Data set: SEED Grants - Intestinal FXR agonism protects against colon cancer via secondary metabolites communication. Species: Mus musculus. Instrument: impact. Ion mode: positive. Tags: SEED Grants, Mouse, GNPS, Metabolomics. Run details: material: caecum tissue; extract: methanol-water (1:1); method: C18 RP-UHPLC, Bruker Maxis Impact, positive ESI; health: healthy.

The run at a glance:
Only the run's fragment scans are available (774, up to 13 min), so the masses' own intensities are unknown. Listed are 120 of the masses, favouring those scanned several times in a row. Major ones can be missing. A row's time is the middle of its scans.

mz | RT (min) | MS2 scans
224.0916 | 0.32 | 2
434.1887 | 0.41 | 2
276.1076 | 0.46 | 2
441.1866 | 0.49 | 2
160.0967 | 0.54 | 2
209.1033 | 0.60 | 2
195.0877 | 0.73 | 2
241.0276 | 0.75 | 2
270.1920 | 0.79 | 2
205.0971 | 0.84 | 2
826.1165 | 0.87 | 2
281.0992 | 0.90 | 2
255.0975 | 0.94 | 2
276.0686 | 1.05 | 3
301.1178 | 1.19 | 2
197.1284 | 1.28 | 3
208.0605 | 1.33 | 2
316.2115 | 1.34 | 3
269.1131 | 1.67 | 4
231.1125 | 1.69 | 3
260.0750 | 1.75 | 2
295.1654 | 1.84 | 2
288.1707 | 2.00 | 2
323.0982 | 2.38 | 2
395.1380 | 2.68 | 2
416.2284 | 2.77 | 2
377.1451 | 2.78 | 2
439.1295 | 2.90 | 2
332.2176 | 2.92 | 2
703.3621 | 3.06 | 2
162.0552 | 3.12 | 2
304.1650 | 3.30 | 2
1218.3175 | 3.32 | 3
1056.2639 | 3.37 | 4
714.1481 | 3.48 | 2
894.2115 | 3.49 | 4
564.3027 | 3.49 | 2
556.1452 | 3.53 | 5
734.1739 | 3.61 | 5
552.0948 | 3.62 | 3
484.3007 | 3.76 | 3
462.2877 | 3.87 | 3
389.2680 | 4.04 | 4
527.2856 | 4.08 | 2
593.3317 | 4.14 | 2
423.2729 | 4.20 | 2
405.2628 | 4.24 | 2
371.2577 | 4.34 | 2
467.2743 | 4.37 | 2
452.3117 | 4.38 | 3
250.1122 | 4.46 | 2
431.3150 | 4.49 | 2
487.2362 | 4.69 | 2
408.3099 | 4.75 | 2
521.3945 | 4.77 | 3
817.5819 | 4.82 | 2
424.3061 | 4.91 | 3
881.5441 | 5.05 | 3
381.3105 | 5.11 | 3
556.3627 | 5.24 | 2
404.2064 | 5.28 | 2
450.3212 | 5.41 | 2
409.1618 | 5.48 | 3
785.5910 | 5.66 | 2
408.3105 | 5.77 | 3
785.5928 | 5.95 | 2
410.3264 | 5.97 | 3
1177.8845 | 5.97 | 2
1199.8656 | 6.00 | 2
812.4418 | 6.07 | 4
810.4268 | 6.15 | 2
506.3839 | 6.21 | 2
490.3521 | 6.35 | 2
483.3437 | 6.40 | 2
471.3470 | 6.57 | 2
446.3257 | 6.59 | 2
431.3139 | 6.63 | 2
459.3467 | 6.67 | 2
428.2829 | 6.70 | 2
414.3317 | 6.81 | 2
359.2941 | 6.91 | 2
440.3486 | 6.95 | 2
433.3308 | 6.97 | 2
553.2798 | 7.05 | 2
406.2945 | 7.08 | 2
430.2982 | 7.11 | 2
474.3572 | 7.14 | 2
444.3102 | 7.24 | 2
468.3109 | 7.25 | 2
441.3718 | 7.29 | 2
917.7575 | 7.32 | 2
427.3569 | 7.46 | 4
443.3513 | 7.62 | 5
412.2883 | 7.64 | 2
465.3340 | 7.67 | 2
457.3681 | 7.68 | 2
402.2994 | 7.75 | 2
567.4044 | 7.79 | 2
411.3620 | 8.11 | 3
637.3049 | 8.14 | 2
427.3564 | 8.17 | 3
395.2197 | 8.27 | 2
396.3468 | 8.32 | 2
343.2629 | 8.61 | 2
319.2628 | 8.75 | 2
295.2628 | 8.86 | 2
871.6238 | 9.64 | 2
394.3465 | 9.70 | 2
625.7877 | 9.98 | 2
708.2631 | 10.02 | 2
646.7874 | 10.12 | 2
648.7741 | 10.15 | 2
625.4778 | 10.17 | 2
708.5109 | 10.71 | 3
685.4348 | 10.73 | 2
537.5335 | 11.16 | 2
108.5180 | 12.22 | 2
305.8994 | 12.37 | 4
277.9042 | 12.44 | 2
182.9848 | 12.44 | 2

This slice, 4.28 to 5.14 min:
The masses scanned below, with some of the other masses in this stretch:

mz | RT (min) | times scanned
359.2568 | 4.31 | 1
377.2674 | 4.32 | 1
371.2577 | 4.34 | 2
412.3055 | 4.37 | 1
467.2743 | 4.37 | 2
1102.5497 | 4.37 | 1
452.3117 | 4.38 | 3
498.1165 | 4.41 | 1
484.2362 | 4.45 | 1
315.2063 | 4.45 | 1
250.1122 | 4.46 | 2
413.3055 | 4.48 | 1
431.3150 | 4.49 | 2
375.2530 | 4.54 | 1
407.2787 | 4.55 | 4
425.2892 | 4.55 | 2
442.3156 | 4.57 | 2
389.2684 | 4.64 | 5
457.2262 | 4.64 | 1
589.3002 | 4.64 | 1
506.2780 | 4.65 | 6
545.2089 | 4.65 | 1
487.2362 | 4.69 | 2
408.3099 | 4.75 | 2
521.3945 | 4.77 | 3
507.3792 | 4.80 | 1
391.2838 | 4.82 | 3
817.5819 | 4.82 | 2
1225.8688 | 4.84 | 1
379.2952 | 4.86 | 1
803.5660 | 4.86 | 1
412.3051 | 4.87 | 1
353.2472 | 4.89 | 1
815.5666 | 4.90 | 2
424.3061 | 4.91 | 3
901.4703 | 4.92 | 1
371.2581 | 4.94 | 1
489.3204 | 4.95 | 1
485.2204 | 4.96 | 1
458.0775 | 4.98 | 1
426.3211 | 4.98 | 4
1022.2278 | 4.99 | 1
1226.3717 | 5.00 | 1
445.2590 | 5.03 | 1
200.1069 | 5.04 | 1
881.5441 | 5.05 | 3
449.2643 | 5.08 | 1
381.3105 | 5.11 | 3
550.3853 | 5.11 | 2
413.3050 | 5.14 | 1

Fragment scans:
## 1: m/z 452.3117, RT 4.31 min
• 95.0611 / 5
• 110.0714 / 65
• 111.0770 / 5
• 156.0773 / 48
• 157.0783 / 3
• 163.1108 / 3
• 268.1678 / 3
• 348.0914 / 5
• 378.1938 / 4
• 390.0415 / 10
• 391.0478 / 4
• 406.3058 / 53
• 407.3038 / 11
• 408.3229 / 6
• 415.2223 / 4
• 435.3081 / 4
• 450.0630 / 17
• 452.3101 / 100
C24H42N3O5+; most likely C24H41N3O5 as [M+H]+. No structure assigned. Estimated probability 0.90. Likely class: Carboxylic acids and derivatives.
Chance of each structure for C24H41N3O5 [M+H]+:
  O=C(O)CCCCCCCCCCCCCCCCC(=O)NC(Cc1cnc[nH]1)C(=O)O (in silico), p=0.12
  O=C(CCCCCCCC1OC1CCCCCCCCO)NC(Cc1cnc[nH]1)C(=O)O (in silico), p=0.04
  something else, p=0.84
Peak assignments:
  m/z 452.3101 C24H42N3O5+ precursor
  m/z 408.3229 C23H42N3O3+
  m/z 406.3058 C23H40N3O3+
  m/z 156.0773 C6H10N3O2+
  m/z 110.0714 C5H8N3+
  m/z 95.0611 C5H7N2+

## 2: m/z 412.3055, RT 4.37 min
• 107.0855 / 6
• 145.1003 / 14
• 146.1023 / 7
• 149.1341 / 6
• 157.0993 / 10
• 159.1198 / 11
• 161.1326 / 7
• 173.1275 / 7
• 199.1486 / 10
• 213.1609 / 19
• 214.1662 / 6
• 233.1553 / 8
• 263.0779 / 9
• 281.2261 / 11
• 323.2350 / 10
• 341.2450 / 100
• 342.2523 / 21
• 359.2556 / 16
Best ion formula, uncertain: C23H42NO5+.

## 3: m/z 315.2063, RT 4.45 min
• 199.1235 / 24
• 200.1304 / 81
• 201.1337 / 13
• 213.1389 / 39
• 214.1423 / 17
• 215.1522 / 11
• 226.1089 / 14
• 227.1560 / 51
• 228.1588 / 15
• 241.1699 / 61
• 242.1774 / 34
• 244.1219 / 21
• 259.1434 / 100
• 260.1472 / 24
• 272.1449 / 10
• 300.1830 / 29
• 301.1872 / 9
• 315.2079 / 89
Composition C19H27N2O2+; not identified further. Estimated probability 0.99.
Peak assignments:
  m/z 315.2079 C19H27N2O2+ precursor
  m/z 300.1830 C18H24N2O2+•
  m/z 259.1434 C15H19N2O2+
  m/z 242.1774 C16H22N2+•
  m/z 241.1699 C16H21N2+
  m/z 213.1389 C14H17N2+
  m/z 200.1304 C13H16N2+•
  m/z 199.1235 C13H15N2+

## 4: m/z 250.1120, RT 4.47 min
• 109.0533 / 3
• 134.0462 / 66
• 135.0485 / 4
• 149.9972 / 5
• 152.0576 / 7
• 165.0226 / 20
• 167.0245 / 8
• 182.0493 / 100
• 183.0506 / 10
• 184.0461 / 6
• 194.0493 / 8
C11H16N5S+; most likely C11H15N5S as [M+H]+. No structure assigned. Estimated probability 0.98. Likely class: Imidazopyrimidines.
Chance of each structure for C11H15N5S [M+H]+:
  N-(3-methylbut-2-enyl)-2-methylsulfanyl-7H-purin-6-amine, CSc1nc(NCC=C(C)C)c2[nH]cnc2n1, p=0.34
  something else, p=0.66
Peak assignments:
  m/z 194.0493 C7H8N5S+
  m/z 182.0493 C6H8N5S+
  m/z 165.0226 C6H5N4S+
  m/z 134.0462 C5H4N5+

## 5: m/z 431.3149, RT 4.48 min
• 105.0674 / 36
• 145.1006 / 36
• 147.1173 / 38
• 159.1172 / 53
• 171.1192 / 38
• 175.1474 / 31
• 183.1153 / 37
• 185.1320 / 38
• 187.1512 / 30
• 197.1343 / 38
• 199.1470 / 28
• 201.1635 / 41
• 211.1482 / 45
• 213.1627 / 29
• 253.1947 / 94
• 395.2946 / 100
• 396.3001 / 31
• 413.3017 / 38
Composition C27H43O4+; not identified further. Estimated probability 1.00. Likely class: Steroids and steroid derivatives.
Peak assignments:
  m/z 395.2946 C27H39O2+
  m/z 253.1947 C19H25+
  m/z 211.1482 C16H19+
  m/z 201.1635 C15H21+
  m/z 185.1320 C14H17+
  m/z 175.1474 C13H19+
  m/z 159.1172 C12H15+
  m/z 147.1173 C11H15+
  m/z 145.1006 C11H13+

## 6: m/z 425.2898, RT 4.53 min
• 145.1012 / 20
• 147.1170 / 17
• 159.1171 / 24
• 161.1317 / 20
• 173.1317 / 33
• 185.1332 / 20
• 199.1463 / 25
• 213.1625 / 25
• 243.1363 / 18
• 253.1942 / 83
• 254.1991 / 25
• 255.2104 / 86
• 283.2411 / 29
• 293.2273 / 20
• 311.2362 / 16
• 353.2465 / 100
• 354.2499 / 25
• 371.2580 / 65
C24H41O6+; most likely C24H40O6 as [M+H]+. No structure assigned. Estimated probability 0.91. Likely class: Steroids and steroid derivatives.
Peak assignments:
  m/z 371.2580 C24H35O3+
  m/z 353.2465 C24H33O2+
  m/z 311.2362 C22H31O+
  m/z 293.2273 C22H29+
  m/z 283.2411 C21H31+
  m/z 185.1332 C14H17+
  m/z 173.1317 C13H17+
  m/z 161.1317 C12H17+
  m/z 159.1171 C12H15+
  m/z 147.1170 C11H15+
  m/z 145.1012 C11H13+

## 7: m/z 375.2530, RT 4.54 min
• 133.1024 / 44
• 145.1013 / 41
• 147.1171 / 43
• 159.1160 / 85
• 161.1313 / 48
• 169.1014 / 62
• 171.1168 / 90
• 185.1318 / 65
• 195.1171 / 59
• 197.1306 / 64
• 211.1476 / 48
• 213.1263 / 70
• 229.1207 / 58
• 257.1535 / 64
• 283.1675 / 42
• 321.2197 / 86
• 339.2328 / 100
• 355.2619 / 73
Composition C23H35O4+; not identified further. Estimated probability 0.98. Likely class: Steroids and steroid derivatives.
Chance of each structure for C23H36O5 [M+H-H2O]+:
  CC(CC(=O)O)C1CCC2C3C(O)CC4CC(=O)CCC4(C)C3CC(O)C12C, p=0.23
  CC(CCC(=O)O)C1CCC2C3C(O)CC4CC(O)CCC4(C)C3CC3OC312, p=0.13
  something else, p=0.64
Peak assignments:
  m/z 339.2328 C23H31O2+
  m/z 257.1535 C17H21O2+
  m/z 211.1476 C16H19+
  m/z 195.1171 C15H15+
  m/z 185.1318 C14H17+
  m/z 171.1168 C13H15+
  m/z 169.1014 C13H13+
  m/z 159.1160 C12H15+
  m/z 147.1171 C11H15+
  m/z 145.1013 C11H13+

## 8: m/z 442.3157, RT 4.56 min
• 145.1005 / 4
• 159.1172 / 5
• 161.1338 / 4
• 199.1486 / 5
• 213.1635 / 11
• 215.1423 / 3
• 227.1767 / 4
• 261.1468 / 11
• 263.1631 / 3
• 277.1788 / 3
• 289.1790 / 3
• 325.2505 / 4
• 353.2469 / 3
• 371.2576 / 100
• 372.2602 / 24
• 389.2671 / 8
Comes out with scan 6, and together they fit one molecule, C24H40O6, as [M+H]+ there and [M+NH4]+ here. [M+NH4]+ of C24H40O6; a weak lead is alpha-Phocaecholic acid, CC(CC(O)C(=O)O)C1CCC2C3C(O)CC4CC(O)CCC4(C)C3CC(O)C12C or something close to it. Estimated probability 0.50. Likely class: Steroids and steroid derivatives.
Chance of each structure for C24H40O6 [M+NH4]+:
  alpha-Phocaecholic acid, CC(CC(O)C(=O)O)C1CCC2C3C(O)CC4CC(O)CCC4(C)C3CC(O)C12C, p=0.28
  CC(CC(O)C(=O)O)C1CC(O)C2C3C(O)CC4CC(O)CCC4(C)C3CCC12C, p=0.11
  1b,3a,7b-Trihydroxy-5b-cholanoic acid, CC12CCC3C(C(O)CC4CC(O)CC(O)C43C)C1CCC2C(O)CCCC(=O)O, p=0.08
  CC(CCC(=O)O)C1CCC2C3C(O)CC4CC(O)CCC4(CO)C3CC(O)C12C, p=0.04
  CC(CCC(=O)O)C1(O)CCC2C3C(O)CC4CC(O)CCC4(C)C3CC(O)C21C, p=0.03
  something else, p=0.46
Peak assignments:
  m/z 371.2576 C24H35O3+
  m/z 213.1635 C16H21+
  m/z 199.1486 C15H19+
  m/z 159.1172 C12H15+

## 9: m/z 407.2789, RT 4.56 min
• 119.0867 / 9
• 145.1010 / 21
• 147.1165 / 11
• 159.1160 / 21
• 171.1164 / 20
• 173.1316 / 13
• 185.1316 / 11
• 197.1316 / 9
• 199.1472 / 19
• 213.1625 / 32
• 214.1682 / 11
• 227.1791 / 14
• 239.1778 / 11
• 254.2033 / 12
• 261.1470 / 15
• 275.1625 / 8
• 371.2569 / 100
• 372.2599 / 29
Elutes with scan 8, and the two masses fit one molecule, C24H40O6, as [M+NH4]+ there and [M+H-H2O]+ here. So this ion is probably C24H39O5+.
Peak assignments:
  m/z 371.2569 C24H35O3+
  m/z 254.2033 C19H26+•
  m/z 227.1791 C17H23+
  m/z 199.1472 C15H19+
  m/z 197.1316 C15H17+
  m/z 185.1316 C14H17+
  m/z 173.1316 C13H17+
  m/z 171.1164 C13H15+
  m/z 159.1160 C12H15+
  m/z 147.1165 C11H15+
  m/z 145.1010 C11H13+

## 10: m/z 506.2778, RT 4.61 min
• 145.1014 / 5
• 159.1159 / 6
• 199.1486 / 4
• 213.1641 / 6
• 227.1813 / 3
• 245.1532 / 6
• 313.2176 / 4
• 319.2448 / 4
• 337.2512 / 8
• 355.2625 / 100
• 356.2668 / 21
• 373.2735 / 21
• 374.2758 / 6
Composition C24H44NO8S+; not identified further. This scan alone may not settle the call.

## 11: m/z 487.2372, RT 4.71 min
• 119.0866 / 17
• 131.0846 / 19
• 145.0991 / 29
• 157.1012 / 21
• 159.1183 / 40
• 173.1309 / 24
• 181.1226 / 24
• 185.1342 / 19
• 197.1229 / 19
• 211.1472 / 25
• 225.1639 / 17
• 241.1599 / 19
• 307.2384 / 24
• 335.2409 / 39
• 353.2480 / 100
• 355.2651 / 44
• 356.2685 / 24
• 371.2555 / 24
Best ion formula, uncertain: C24H39O8S+. This scan alone may not settle the call.

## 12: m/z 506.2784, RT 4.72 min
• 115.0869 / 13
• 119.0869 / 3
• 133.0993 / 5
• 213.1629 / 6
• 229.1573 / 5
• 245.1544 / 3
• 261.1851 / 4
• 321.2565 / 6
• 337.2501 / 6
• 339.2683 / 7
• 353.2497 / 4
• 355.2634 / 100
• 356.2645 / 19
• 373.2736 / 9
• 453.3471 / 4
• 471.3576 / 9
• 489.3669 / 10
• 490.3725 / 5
Best ion formula, uncertain: C24H44NO8S+. This scan alone may not settle the call.

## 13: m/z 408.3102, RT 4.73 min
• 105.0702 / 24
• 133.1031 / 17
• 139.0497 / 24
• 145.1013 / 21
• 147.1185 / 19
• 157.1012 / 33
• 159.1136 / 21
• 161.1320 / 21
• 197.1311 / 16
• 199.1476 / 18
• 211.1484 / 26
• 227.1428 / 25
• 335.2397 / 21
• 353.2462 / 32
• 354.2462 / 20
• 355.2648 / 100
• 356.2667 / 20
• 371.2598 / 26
Composition C24H42NO4+; not identified further.

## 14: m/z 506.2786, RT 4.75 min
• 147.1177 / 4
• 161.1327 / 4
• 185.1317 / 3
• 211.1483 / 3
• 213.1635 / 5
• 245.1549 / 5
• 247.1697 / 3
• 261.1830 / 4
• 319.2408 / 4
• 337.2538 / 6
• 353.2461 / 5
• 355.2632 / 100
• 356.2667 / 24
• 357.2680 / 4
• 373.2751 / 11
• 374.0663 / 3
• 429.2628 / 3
Best ion formula, uncertain: C24H44NO8S+. This scan alone may not settle the call.

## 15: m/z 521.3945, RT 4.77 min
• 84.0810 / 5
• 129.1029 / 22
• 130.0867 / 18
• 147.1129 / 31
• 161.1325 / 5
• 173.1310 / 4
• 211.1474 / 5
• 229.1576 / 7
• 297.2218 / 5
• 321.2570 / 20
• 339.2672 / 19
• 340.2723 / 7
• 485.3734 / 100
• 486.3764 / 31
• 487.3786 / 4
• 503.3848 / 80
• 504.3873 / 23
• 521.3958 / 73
[M+H]+, C30H52N2O5, CC(CCC(=O)NC(CCCCN)C(=O)O)C1CCC2C3CCC4CC(O)CCC4(C)C3CC(O)C12C, Lys-DCA [level 2] Alternative with the same formula: Lys-CDCA (CC(CCC(=O)NC(CCCCN)C(=O)O)C1CCC2C3C(O)CC4CC(O)CCC4(C)C3CCC12C).
Peak assignments:
  m/z 521.3958 C30H53N2O5+ precursor
  m/z 503.3848 C30H51N2O4+
  m/z 485.3734 C30H49N2O3+
  m/z 211.1474 C16H19+
  m/z 161.1325 C12H17+
  m/z 147.1129 C6H15N2O2+
  m/z 130.0867 C6H12NO2+
  m/z 129.1029 C6H13N2O+
  m/z 84.0810 C5H10N+

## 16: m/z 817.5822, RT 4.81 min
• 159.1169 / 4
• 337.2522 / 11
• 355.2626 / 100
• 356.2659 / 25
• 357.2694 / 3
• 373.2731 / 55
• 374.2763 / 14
Composition C48H81O10+; not identified further. Estimated probability 1.00. Likely class: Steroids and steroid derivatives.
Peak assignments:
  m/z 373.2731 C24H37O3+
  m/z 355.2626 C24H35O2+
  m/z 337.2522 C24H33O+
  m/z 159.1169 C12H15+

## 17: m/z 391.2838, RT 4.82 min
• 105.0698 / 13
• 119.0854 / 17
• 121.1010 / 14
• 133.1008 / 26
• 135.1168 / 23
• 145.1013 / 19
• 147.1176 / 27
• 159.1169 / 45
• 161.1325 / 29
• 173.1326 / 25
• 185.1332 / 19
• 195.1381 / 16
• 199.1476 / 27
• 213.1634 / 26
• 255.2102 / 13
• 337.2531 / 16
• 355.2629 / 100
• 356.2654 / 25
C24H39O4+; most likely C24H38O4 as [M+H]+. No structure assigned. Estimated probability 0.81. Likely class: Steroids and steroid derivatives.
Chance of each structure:
  CC(CCC(=O)O)C1CCC2C3CC(=O)C4CC(O)CCC4(C)C3CCC12C as [M+H]+, p=0.16
  3beta,7beta-Dihydroxychol-5-en-24-oic Acid, CC(CCC(=O)O)C1CCC2C3C(O)C=C4CC(O)CCC4(C)C3CCC12C as [M+H]+, p=0.06
  Muricholic acid, CC(CCC(=O)O)C1CCC2C3C(O)C(O)C4CC(O)CCC4(C)C3CCC12C as [M+H-H2O]+, p=0.04
  12alpha-hydroxy-3-oxo-5beta-cholan-24-oate, CC(CCC(=O)O)C1CCC2C3CCC4CC(=O)CCC4(C)C3CC(O)C12C as [M+H]+, p=0.04
  something else, p=0.70
Peak assignments:
  m/z 355.2629 C24H35O2+
  m/z 337.2531 C24H33O+
  m/z 255.2102 C19H27+
  m/z 213.1634 C16H21+
  m/z 199.1476 C15H19+
  m/z 195.1381 C12H19O2+
  m/z 185.1332 C14H17+
  m/z 173.1326 C13H17+
  m/z 161.1325 C12H17+
  m/z 159.1169 C12H15+
  m/z 147.1176 C11H15+
  m/z 145.1013 C11H13+
  m/z 135.1168 C10H15+
  m/z 133.1008 C10H13+
  m/z 121.1010 C9H13+
  m/z 119.0854 C9H11+
  m/z 105.0698 C8H9+

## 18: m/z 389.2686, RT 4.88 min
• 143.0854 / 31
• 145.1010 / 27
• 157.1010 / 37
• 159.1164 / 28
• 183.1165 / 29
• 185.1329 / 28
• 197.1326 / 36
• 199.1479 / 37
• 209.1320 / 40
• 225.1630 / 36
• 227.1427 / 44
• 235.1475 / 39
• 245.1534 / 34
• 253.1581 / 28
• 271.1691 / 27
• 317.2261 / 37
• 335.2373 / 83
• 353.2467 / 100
Composition C24H37O4+; not identified further. Estimated probability 1.00. Likely class: Steroids and steroid derivatives.
Peak assignments:
  m/z 353.2467 C24H33O2+
  m/z 335.2373 C24H31O+
  m/z 317.2261 C24H29+
  m/z 271.1691 C18H23O2+
  m/z 245.1534 C16H21O2+
  m/z 227.1427 C16H19O+
  m/z 225.1630 C17H21+
  m/z 209.1320 C16H17+
  m/z 199.1479 C15H19+
  m/z 197.1326 C15H17+
  m/z 185.1329 C14H17+
  m/z 183.1165 C14H15+
  m/z 159.1164 C12H15+
  m/z 157.1010 C12H13+
  m/z 145.1010 C11H13+
  m/z 143.0854 C11H11+

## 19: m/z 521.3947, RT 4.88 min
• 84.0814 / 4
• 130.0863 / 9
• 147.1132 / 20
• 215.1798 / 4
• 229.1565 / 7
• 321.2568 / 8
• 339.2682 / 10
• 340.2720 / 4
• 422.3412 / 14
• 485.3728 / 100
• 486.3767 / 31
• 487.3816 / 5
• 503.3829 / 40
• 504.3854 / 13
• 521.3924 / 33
Lys-DCA, CC(CCC(=O)NC(CCCCN)C(=O)O)C1CCC2C3CCC4CC(O)CCC4(C)C3CC(O)C12C or a close isomer (C30H52N2O5, [M+H]+). Estimated probability 0.94. Likely class: Steroids and steroid derivatives.
Chance of each structure for C30H52N2O5 [M+H]+:
  Lys-DCA, CC(CCC(=O)NC(CCCCN)C(=O)O)C1CCC2C3CCC4CC(O)CCC4(C)C3CC(O)C12C, p=0.15
  CC(CCC(=O)NCCCCC(N)C(=O)O)C1CCC2C3CCC4CC(O)CCC4(C)C3CC(O)C12C, p=0.03
  something else, p=0.82
Peak assignments:
  m/z 521.3924 C30H53N2O5+ precursor
  m/z 503.3829 C30H51N2O4+
  m/z 485.3728 C30H49N2O3+
  m/z 422.3412 C29H44NO+
  m/z 215.1798 C16H23+
  m/z 147.1132 C6H15N2O2+
  m/z 130.0863 C6H12NO2+

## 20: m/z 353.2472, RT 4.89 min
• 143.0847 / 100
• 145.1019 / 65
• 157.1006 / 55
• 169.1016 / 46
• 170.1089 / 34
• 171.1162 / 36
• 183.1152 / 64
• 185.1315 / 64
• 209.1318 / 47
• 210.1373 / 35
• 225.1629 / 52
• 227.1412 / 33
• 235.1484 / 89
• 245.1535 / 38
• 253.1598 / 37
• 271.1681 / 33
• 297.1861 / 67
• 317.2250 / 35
Composition C24H33O2+; not identified further. Estimated probability 1.00. Likely class: Steroids and steroid derivatives.
Peak assignments:
  m/z 245.1535 C16H21O2+
  m/z 235.1484 C18H19+
  m/z 225.1629 C17H21+
  m/z 209.1318 C16H17+
  m/z 171.1162 C13H15+
  m/z 170.1089 C13H14+•
  m/z 169.1016 C13H13+
  m/z 157.1006 C12H13+
  m/z 145.1019 C11H13+
  m/z 143.0847 C11H11+

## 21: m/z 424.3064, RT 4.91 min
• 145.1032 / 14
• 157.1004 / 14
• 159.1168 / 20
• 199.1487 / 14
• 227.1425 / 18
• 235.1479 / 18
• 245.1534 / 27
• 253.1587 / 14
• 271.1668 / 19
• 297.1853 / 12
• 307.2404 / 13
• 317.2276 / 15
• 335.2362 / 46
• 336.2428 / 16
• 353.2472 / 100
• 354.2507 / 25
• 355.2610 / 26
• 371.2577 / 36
Tentatively 7-Ketodeoxycholic acid, CC(CCC(=O)O)C1CCC2C3C(=O)CC4CC(O)CCC4(C)C3CC(O)C12C (C24H38O5, [M+NH4]+). Estimated probability 0.64. Likely class: Steroids and steroid derivatives.
Chance of each structure for C24H38O5 [M+NH4]+:
  7-Ketodeoxycholic acid, CC(CCC(=O)O)C1CCC2C3C(=O)CC4CC(O)CCC4(C)C3CC(O)C12C, p=0.64
  something else, p=0.36
Peak assignments:
  m/z 371.2577 C24H35O3+
  m/z 353.2472 C24H33O2+
  m/z 335.2362 C24H31O+
  m/z 227.1425 C16H19O+
  m/z 199.1487 C15H19+
  m/z 159.1168 C12H15+
  m/z 157.1004 C12H13+

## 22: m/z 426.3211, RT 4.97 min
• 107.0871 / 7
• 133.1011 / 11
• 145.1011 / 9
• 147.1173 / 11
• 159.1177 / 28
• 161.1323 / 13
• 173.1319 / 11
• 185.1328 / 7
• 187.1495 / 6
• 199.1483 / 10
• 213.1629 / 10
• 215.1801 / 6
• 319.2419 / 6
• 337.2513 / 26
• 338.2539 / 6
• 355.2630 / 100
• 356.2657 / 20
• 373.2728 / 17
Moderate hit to cholic acid, C12CC(O)C3(C)C(C(C)CCC(=O)O)CCC3C1C(O)CC1CC(O)CCC12C; C24H40O5 as [M+NH4]+. The formula is firmer than the structure. (Steroids and steroid derivatives).
Peak assignments:
  m/z 373.2728 C24H37O3+
  m/z 355.2630 C24H35O2+
  m/z 215.1801 C16H23+
  m/z 213.1629 C16H21+
  m/z 199.1483 C15H19+
  m/z 185.1328 C14H17+
  m/z 173.1319 C13H17+
  m/z 161.1323 C12H17+
  m/z 159.1177 C12H15+
  m/z 147.1173 C11H15+
  m/z 145.1011 C11H13+
  m/z 133.1011 C10H13+

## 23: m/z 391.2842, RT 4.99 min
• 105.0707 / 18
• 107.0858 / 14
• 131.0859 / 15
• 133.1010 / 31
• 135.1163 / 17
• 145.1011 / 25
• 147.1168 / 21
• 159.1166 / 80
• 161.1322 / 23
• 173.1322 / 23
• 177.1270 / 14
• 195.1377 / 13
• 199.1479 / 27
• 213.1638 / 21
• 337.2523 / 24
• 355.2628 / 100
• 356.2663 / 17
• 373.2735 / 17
Composition C24H39O4+; not identified further. Estimated probability 1.00. Likely class: Steroids and steroid derivatives.
Peak assignments:
  m/z 373.2735 C24H37O3+
  m/z 355.2628 C24H35O2+
  m/z 337.2523 C24H33O+
  m/z 213.1638 C16H21+
  m/z 199.1479 C15H19+
  m/z 195.1377 C12H19O2+
  m/z 177.1270 C12H17O+
  m/z 173.1322 C13H17+
  m/z 161.1322 C12H17+
  m/z 159.1166 C12H15+
  m/z 147.1168 C11H15+
  m/z 145.1011 C11H13+
  m/z 135.1163 C10H15+
  m/z 133.1010 C10H13+
  m/z 131.0859 C10H11+
  m/z 107.0858 C8H11+
  m/z 105.0707 C8H9+

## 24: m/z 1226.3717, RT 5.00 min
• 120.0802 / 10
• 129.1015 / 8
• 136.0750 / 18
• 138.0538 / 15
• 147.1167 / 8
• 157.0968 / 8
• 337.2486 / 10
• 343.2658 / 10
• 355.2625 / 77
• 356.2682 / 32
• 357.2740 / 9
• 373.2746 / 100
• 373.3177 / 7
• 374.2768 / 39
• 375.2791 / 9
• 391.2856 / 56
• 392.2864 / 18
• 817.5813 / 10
Small ions: 157.0968 C7H13N2O2+, 147.1167 C11H15+.

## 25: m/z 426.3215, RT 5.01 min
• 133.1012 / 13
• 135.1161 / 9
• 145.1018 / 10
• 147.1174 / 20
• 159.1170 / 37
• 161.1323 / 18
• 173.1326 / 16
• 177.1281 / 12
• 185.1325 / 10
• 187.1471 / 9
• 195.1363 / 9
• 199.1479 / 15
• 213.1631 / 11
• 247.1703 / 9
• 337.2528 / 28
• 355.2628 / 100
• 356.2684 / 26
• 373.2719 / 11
Level 3: C24H40O5 | [M+NH4]+ | cholic acid or isomer | CC(CCC(=O)O)C1CCC2C3C(O)CC4CC(O)CCC4(C)C3CC(O)C12C. Compound class: Lipids and lipid-like molecules / Steroids and steroid derivatives.
Peak assignments:
  m/z 355.2628 C24H35O2+
  m/z 337.2528 C24H33O+
  m/z 213.1631 C16H21+
  m/z 199.1479 C15H19+
  m/z 185.1325 C14H17+
  m/z 173.1326 C13H17+
  m/z 161.1323 C12H17+
  m/z 159.1170 C12H15+
  m/z 147.1174 C11H15+
  m/z 145.1018 C11H13+
  m/z 135.1161 C10H15+
  m/z 133.1012 C10H13+

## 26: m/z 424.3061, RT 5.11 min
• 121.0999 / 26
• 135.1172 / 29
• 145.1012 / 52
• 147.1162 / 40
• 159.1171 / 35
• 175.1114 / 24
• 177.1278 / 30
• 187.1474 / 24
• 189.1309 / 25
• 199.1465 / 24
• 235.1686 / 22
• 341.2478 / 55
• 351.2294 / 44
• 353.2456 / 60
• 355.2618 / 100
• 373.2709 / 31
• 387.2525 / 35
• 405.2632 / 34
Best ion formula, uncertain: C24H42NO5+.

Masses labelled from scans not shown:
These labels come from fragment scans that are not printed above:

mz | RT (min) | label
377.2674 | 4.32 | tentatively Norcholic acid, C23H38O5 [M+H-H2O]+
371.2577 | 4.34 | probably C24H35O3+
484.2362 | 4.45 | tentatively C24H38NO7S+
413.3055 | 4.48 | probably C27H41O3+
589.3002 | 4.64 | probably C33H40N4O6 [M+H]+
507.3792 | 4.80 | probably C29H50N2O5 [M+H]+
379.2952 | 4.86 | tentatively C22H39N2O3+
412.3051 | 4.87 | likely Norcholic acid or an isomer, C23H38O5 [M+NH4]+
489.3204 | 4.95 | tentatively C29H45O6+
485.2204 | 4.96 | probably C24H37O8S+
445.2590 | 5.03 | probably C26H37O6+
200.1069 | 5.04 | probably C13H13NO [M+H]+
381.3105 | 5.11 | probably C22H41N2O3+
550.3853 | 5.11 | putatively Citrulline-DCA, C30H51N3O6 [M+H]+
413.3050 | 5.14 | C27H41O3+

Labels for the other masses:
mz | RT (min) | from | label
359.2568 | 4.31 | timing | probably [M+H-2H2O]+ of the molecule that gives 377.2674 (tentatively Norcholic acid)
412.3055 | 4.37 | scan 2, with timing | probably [M+NH4]+ of the molecule that gives 377.2674 (tentatively Norcholic acid)
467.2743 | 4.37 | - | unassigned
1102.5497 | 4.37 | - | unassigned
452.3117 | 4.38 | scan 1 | probably C24H41N3O5 [M+H]+
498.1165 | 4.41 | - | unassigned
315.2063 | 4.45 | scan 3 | C19H27N2O2+
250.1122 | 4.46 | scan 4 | probably C11H15N5S [M+H]+
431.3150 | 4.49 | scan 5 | C27H43O4+
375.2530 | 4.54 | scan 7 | C23H35O4+
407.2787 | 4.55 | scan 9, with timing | probably [M+H-H2O]+ of the molecule that gives 442.3156 (tentatively alpha-Phocaecholic acid or an isomer)
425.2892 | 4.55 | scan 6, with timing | probably [M+H]+ of the molecule that gives 442.3156 (tentatively alpha-Phocaecholic acid or an isomer)
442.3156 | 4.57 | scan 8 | tentatively alpha-Phocaecholic acid or an isomer, C24H40O6 [M+NH4]+
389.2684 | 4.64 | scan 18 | C24H37O4+
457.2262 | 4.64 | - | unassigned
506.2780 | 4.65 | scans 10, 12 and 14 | probably C24H44NO8S+
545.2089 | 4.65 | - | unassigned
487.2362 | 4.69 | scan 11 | tentatively C24H39O8S+
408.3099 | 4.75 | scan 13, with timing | probably [M+NH4]+ of the molecule that gives 391.2838 (C24H38O4)
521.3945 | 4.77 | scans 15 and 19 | putatively Lys-DCA or an isomer, C30H52N2O5 [M+H]+
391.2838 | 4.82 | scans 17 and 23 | probably C24H38O4 [M+H]+
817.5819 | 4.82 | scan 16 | C48H81O10+
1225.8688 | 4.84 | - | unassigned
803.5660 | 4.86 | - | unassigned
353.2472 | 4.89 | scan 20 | C24H33O2+
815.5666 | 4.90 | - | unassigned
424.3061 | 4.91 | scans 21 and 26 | tentatively 7-Ketodeoxycholic acid, C24H38O5 [M+NH4]+
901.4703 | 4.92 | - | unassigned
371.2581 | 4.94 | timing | probably [M+H-2H2O]+ of the molecule that gives 424.3061 (tentatively 7-Ketodeoxycholic acid)
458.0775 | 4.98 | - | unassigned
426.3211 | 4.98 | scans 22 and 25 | tentatively cholic acid or an isomer, C24H40O5 [M+NH4]+
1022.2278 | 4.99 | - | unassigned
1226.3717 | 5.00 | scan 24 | unassigned
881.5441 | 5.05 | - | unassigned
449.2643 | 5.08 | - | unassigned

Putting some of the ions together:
- At 4.32 min, 3 masses probably come from one molecule, tentatively Norcholic acid (C23H38O5): 377.2674 [M+H-H2O]+, 412.3055 [M+NH4]+ and 359.2568 [M+H-2H2O]+.
- At 4.57 min, 3 masses probably come from one molecule, tentatively alpha-Phocaecholic acid or an isomer (C24H40O6): 442.3156 [M+NH4]+, 425.2892 [M+H]+ and 407.2787 [M+H-H2O]+.
- At 4.82 min, 2 masses probably come from one molecule, C24H38O4: 391.2838 [M+H]+ and 408.3099 [M+NH4]+.
- At 4.91 min, 2 masses probably come from one molecule, tentatively 7-Ketodeoxycholic acid (C24H38O5): 424.3061 [M+NH4]+ and 371.2581 [M+H-2H2O]+.